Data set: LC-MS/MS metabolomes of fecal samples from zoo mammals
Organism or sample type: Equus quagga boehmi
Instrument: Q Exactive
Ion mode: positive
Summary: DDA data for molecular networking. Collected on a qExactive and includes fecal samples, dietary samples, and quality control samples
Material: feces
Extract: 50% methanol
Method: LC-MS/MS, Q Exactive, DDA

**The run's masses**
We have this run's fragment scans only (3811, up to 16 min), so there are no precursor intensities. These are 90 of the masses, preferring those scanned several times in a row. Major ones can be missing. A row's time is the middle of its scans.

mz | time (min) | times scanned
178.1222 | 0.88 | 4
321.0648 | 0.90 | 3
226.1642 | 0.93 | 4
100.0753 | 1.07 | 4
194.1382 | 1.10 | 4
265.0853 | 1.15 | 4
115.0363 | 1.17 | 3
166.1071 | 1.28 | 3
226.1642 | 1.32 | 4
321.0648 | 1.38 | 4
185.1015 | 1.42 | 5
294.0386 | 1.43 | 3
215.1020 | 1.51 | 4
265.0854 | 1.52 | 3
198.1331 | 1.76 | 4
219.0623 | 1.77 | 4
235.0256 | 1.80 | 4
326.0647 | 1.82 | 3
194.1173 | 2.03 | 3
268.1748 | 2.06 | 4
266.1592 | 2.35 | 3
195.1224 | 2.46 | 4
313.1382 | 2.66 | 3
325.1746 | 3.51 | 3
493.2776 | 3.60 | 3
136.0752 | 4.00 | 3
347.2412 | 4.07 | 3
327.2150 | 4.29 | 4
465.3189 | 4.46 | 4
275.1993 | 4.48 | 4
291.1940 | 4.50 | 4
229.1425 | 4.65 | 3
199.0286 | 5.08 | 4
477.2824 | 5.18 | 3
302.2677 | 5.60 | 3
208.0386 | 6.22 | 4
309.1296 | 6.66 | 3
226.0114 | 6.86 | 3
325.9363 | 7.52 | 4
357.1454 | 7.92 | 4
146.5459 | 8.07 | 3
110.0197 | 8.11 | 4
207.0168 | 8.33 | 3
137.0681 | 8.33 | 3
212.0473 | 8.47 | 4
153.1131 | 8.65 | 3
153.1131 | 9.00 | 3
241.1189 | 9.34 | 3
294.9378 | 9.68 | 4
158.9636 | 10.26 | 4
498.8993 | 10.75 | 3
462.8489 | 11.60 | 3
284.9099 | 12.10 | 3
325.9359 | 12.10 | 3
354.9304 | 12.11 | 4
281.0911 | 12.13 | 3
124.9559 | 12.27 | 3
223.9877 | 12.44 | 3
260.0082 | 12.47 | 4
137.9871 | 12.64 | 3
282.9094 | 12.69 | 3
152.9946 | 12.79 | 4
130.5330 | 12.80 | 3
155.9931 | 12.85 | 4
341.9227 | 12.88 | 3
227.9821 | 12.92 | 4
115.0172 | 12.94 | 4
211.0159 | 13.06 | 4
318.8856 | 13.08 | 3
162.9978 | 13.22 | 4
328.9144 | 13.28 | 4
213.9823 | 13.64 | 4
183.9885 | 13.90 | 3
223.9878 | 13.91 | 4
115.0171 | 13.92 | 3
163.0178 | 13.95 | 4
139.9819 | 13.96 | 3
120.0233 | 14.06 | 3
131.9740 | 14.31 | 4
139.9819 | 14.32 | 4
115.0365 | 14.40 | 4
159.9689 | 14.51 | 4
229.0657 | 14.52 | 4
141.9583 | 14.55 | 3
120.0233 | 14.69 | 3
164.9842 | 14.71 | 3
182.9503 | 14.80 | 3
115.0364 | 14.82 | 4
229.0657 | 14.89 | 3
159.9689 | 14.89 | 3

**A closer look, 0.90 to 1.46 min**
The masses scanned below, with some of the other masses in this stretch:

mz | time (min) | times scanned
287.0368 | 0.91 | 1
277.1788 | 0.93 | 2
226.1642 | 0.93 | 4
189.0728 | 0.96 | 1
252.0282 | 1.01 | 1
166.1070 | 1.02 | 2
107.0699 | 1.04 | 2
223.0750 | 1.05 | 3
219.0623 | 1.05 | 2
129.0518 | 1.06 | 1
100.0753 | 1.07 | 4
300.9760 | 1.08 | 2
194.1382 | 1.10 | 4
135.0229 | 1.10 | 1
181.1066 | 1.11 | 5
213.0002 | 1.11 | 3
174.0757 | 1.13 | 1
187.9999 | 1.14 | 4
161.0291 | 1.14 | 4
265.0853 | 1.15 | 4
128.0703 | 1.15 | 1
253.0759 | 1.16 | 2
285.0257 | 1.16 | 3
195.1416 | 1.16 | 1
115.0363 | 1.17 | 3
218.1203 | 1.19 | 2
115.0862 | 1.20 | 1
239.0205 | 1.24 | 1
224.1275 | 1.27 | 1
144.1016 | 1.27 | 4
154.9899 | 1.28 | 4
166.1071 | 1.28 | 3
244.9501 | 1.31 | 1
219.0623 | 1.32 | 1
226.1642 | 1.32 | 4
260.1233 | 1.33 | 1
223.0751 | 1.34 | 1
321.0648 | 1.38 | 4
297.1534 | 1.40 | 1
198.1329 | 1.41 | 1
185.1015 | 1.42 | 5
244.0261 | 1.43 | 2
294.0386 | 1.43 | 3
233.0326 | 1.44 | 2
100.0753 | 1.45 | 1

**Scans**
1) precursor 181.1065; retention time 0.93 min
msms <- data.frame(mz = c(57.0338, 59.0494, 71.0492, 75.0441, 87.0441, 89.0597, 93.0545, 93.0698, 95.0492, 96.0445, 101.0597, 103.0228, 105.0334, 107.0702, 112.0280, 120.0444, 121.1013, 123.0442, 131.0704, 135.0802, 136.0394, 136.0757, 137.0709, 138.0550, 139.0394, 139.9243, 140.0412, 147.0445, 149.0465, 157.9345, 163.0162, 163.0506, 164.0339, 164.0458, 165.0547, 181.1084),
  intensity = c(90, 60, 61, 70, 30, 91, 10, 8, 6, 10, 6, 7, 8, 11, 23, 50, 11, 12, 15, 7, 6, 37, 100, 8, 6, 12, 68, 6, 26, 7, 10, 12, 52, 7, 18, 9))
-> Likely formula C7H16O5 ([M+H]+, ion C7H17O5+).

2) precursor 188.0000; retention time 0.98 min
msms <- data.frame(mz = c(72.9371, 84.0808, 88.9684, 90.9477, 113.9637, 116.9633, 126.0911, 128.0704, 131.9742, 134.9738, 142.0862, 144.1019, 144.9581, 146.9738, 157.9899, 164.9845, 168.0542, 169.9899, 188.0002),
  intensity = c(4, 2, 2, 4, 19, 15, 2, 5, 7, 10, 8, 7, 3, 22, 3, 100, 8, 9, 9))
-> Likely inorganic or metal-containing ion. Confidence 0.80.

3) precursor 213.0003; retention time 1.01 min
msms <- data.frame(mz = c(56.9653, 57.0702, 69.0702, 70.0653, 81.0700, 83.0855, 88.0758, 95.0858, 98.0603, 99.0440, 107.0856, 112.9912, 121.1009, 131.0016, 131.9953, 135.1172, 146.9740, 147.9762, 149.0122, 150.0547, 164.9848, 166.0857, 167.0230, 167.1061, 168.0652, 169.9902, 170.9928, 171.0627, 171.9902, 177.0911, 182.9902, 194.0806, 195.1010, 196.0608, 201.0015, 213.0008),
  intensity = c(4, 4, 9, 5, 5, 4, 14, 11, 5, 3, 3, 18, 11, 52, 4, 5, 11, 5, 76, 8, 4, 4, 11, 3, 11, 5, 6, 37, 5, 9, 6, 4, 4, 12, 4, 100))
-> Unassigned.

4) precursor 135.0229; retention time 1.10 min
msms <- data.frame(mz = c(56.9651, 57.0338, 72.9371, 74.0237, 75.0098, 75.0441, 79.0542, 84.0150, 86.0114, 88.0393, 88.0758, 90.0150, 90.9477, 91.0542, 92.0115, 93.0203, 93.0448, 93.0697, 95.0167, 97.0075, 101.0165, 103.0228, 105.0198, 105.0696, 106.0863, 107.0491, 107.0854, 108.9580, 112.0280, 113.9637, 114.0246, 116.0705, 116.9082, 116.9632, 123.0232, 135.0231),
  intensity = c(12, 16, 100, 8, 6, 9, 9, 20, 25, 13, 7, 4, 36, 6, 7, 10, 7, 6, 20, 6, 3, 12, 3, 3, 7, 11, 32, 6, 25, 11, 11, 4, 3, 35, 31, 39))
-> Small ions: 88.0393 C3H6NO2+, 75.0441 C3H7O2+, 74.0237 C2H4NO2+, 57.0338 C3H5O+.

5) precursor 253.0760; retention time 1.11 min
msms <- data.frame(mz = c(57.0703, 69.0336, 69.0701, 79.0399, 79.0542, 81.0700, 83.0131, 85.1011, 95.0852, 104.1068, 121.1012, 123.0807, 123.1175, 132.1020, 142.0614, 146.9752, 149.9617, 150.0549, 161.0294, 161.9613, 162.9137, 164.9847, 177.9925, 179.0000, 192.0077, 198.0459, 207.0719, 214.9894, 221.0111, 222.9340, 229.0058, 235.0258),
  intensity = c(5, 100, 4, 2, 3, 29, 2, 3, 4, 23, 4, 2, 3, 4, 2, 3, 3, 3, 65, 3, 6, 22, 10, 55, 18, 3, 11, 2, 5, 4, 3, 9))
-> Losses from the precursor: CH2O2 to 207.0719. Small ions: 81.0700 C6H9+, 69.0336 C4H5O+, 57.0703 C4H9+.

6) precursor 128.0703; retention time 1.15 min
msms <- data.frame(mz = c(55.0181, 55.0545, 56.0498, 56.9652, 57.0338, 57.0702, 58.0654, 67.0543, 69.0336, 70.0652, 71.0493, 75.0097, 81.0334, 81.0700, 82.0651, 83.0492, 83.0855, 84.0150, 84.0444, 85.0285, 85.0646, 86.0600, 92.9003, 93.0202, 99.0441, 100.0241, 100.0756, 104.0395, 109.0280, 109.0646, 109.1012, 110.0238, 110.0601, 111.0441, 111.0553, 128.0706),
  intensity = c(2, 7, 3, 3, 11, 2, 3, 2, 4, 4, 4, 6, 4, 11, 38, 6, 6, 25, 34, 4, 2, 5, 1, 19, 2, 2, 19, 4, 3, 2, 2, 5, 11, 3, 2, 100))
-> Tentative composition C6H10NO2+. Confidence 0.89.
Fragment ions:
  128.0706 C6H10NO2+ (precursor)
  111.0441 C6H7O2+ (loss of NH3)
  110.0601 C6H8NO+ (loss of H2O)
  100.0756 C5H10NO+ (loss of CO)
  99.0441 C5H7O2+ (loss of CH3N)
  86.0600 C4H8NO+ (loss of C2H2O)
  85.0646 C5H9O+ (loss of HNCO)
  85.0285 C4H5O2+ (loss of C2H5N)
  84.0444 C4H6NO+ (loss of C2H4O)
  83.0492 C5H7O+ (loss of CH3NO)
  82.0651 C5H8N+ (loss of CH2O2)
  81.0334 C5H5O+ (loss of CH5NO)
  71.0493 C4H7O+ (loss of C2H3NO)
  70.0652 C4H8N+ (loss of C2H2O2)
  69.0336 C4H5O+ (loss of C2H5NO)
  67.0543 C5H7+ (loss of CH3NO2)
  58.0654 C3H8N+ (loss of C3H2O2)
  57.0702 C4H9+ (loss of C2HNO2)
  57.0338 C3H5O+ (loss of C3H5NO)
  56.0498 C3H6N+ (loss of C3H4O2)
  55.0545 C4H7+ (loss of C2H3NO2)
  55.0181 C3H3O+ (loss of C3H7NO)

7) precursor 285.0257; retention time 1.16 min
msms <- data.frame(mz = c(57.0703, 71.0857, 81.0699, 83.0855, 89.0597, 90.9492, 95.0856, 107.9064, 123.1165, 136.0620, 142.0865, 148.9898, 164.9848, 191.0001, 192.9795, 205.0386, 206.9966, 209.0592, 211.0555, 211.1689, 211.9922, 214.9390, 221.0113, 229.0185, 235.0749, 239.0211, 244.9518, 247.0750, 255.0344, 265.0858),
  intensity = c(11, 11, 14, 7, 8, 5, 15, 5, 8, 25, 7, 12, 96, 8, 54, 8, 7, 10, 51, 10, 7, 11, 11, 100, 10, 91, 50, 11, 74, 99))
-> Losses from the precursor: CH2O2 to 239.0211, CH2O2 + H2O to 221.0113. Small ions: 136.0620 C5H6N5+, 89.0597 C4H9O2+, 83.0855 C6H11+, 81.0699 C6H9+, 71.0857 C5H11+, 57.0703 C4H9+.

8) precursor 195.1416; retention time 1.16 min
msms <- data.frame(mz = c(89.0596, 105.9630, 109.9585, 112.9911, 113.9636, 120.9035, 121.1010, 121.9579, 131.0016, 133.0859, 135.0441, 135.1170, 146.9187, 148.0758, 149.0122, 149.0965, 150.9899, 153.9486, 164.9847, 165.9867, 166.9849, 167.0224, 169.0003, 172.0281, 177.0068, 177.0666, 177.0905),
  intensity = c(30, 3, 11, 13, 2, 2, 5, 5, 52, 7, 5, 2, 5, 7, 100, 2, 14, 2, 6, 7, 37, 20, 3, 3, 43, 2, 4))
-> Unassigned.

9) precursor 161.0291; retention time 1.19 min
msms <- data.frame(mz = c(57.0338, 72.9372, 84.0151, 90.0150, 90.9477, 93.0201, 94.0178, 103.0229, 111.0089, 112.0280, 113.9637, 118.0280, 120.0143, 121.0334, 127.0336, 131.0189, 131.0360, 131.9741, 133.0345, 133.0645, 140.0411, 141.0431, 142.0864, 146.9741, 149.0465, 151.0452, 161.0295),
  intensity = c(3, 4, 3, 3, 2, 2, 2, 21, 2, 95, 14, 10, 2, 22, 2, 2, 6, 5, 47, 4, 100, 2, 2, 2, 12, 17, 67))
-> Probably not a sample metabolite as such: magnesium adduct ion, MgC5H8NO2Na+. Confidence 0.67.

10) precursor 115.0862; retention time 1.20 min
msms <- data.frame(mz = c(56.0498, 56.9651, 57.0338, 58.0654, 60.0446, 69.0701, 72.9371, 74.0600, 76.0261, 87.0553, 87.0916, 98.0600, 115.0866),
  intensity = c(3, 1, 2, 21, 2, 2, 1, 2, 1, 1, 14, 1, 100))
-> [M+H]+ of C5H10N2O; best candidate, uncertain: 1,3-Dimethyl-2-imidazolidinone, CN1CCN(C)C1=O. Confidence 0.66.
Ranked candidates for C5H10N2O [M+H]+:
  1,3-Dimethyl-2-imidazolidinone, CN1CCN(C)C1=O (0.66)
  1-methylpiperazin-2-one, CN1CCNCC1=O (0.07)
  other (0.27)
Fragment ions:
  115.0866 C5H11N2O+ (precursor)
  98.0600 C5H8NO+ (loss of NH3)
  87.0916 C4H11N2+ (loss of CO)
  74.0600 C3H8NO+ (loss of C2H3N)
  60.0446 C2H6NO+ (loss of C3H5N)
  58.0654 C3H8N+ (loss of C2H3NO)
  57.0338 C3H5O+ (loss of C2H6N2)
  56.0498 C3H6N+ (loss of C2H5NO)

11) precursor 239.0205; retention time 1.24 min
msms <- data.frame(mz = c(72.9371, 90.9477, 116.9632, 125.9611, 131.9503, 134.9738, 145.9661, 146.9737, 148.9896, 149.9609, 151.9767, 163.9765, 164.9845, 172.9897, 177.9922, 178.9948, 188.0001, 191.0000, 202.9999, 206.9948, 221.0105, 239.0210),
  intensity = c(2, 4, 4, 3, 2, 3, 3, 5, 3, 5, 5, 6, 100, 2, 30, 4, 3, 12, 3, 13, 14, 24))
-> Probably not a sample metabolite as such: iron adduct ion, FeC6H15O6+. Confidence 0.93.

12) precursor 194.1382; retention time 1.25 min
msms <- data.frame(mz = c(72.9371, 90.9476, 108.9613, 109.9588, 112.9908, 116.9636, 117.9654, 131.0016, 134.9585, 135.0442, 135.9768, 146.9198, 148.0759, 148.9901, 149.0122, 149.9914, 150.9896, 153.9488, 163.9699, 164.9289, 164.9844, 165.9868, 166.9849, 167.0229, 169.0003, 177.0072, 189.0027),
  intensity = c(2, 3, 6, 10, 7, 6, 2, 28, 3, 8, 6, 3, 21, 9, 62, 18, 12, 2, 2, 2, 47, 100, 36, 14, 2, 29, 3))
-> Tentative composition C8H20NO4+. Another ion of the same compound would help confirm this. Much of the strong signal is not assigned to this ion.

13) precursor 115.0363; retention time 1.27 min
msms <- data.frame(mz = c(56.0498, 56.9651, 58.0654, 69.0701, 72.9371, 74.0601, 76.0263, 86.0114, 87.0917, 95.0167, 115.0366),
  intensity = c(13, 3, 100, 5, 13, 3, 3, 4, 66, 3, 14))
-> No annotation.

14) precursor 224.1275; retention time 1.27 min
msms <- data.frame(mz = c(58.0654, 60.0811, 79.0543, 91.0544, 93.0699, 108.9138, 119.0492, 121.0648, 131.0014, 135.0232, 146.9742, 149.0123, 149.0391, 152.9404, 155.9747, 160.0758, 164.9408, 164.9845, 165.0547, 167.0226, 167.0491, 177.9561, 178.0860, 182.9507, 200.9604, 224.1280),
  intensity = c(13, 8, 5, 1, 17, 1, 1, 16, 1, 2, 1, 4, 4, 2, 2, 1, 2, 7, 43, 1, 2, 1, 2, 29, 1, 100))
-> Composition C12H18NO3+; not identified further. This scan alone may not settle the call. Confidence 0.98.
Ranked candidates for C12H18NO3 [M]+:
  tyrosine betaine, C[N+](C)(C)C(Cc1ccc(O)cc1)C(=O)O (0.09)
  C[N+](C)(C)CC(OC(=O)O)c1ccccc1 (in silico) (0.04)
  other (0.87)
Fragment ions:
  224.1280 C12H18NO3+ (precursor)
  178.0860 C10H12NO2+ (loss of C2H6O)
  165.0547 C9H9O3+ (loss of C3H9N)
  121.0648 C8H9O+
  93.0699 C7H9+
  79.0543 C6H7+
  60.0811 C3H10N+
  58.0654 C3H8N+

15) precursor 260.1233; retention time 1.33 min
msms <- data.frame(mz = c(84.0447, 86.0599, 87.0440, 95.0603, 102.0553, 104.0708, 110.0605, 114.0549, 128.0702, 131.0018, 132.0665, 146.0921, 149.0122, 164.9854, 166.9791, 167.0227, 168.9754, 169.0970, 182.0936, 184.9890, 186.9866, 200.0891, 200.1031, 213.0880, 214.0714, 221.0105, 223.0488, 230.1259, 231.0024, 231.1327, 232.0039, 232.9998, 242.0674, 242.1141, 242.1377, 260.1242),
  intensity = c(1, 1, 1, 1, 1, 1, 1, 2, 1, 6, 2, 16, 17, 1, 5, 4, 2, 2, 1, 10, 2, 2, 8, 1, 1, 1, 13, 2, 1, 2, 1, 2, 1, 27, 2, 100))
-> Losses from the precursor: H2O to 242.1141, C2H4O2 to 200.1031. Small ions: 169.0970 C8H13N2O2+, 146.0921 C5H12N3O2+, 114.0549 C5H8NO2+, 95.0603 C5H7N2+, 84.0447 C4H6NO+.

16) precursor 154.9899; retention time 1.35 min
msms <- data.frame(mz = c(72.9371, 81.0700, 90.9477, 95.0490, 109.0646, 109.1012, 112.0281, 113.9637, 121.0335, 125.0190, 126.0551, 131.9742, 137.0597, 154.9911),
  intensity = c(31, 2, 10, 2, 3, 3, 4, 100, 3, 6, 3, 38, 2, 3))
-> Likely inorganic or metal-containing ion. Confidence 0.80.

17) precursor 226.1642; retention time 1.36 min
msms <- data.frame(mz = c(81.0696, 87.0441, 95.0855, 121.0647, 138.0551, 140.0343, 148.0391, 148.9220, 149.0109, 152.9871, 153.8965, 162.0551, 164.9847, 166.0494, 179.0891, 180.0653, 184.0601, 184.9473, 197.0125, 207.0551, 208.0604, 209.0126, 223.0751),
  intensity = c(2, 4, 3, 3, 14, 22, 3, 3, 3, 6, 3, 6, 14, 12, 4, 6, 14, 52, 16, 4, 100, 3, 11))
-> Unassigned.

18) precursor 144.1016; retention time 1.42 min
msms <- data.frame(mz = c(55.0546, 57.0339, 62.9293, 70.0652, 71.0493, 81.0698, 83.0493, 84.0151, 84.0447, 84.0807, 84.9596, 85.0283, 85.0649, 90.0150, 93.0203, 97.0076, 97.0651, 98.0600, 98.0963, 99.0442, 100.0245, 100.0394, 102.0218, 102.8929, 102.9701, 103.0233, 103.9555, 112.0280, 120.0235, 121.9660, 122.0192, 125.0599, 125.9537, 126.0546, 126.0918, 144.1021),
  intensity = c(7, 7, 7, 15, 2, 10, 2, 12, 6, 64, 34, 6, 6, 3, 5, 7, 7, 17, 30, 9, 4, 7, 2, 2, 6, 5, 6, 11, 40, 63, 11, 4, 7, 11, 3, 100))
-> Composition C7H14NO2+; not identified further.

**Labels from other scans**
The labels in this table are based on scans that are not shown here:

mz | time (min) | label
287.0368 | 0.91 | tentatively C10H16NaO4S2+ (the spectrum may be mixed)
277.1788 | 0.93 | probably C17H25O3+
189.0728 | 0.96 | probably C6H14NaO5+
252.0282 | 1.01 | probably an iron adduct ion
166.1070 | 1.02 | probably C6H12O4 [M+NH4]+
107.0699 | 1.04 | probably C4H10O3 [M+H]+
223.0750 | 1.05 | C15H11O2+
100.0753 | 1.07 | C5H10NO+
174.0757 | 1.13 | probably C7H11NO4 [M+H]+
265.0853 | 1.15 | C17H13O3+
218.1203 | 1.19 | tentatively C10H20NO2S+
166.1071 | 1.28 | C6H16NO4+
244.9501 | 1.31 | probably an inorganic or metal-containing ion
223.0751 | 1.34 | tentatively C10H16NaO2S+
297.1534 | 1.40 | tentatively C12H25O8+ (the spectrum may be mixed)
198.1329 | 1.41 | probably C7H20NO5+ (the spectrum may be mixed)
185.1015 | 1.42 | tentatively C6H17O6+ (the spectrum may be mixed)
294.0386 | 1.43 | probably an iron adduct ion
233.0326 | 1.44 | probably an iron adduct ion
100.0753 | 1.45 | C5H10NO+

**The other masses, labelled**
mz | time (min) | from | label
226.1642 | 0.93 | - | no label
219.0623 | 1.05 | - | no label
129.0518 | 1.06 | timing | probably [M+Na]+ of the molecule that gives 107.0699 (C4H10O3)
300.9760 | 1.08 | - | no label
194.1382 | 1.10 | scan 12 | tentatively C8H20NO4+ (the spectrum may be mixed)
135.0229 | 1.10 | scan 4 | no label
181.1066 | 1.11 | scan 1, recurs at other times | probably C7H16O5 [M+H]+ (perhaps background, or a peak's tail)
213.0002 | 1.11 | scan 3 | no label
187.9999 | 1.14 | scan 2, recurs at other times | probably an inorganic or metal-containing ion (perhaps background, or a peak's tail)
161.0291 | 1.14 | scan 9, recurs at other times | probably a magnesium adduct ion (perhaps background, or a peak's tail)
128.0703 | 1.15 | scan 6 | tentatively C6H10NO2+
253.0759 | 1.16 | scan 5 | no label
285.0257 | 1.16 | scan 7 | no label
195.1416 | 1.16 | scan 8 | no label
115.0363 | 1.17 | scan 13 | no label
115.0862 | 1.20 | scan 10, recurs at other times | tentatively 1,3-Dimethyl-2-imidazolidinone, C5H10N2O [M+H]+ (perhaps background, or a peak's tail)
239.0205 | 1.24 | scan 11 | probably an iron adduct ion
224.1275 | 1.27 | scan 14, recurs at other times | probably C12H18NO3+ (perhaps background, or a peak's tail)
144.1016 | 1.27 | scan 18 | probably C7H14NO2+
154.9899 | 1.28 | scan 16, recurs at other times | probably an inorganic or metal-containing ion (perhaps background, or a peak's tail)
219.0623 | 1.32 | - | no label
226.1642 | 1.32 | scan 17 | no label
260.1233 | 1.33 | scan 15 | no label
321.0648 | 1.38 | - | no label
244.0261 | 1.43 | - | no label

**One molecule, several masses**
- At 1.04 min, 2 masses probably come from one molecule, C4H10O3: 107.0699 [M+H]+ and 129.0518 [M+Na]+.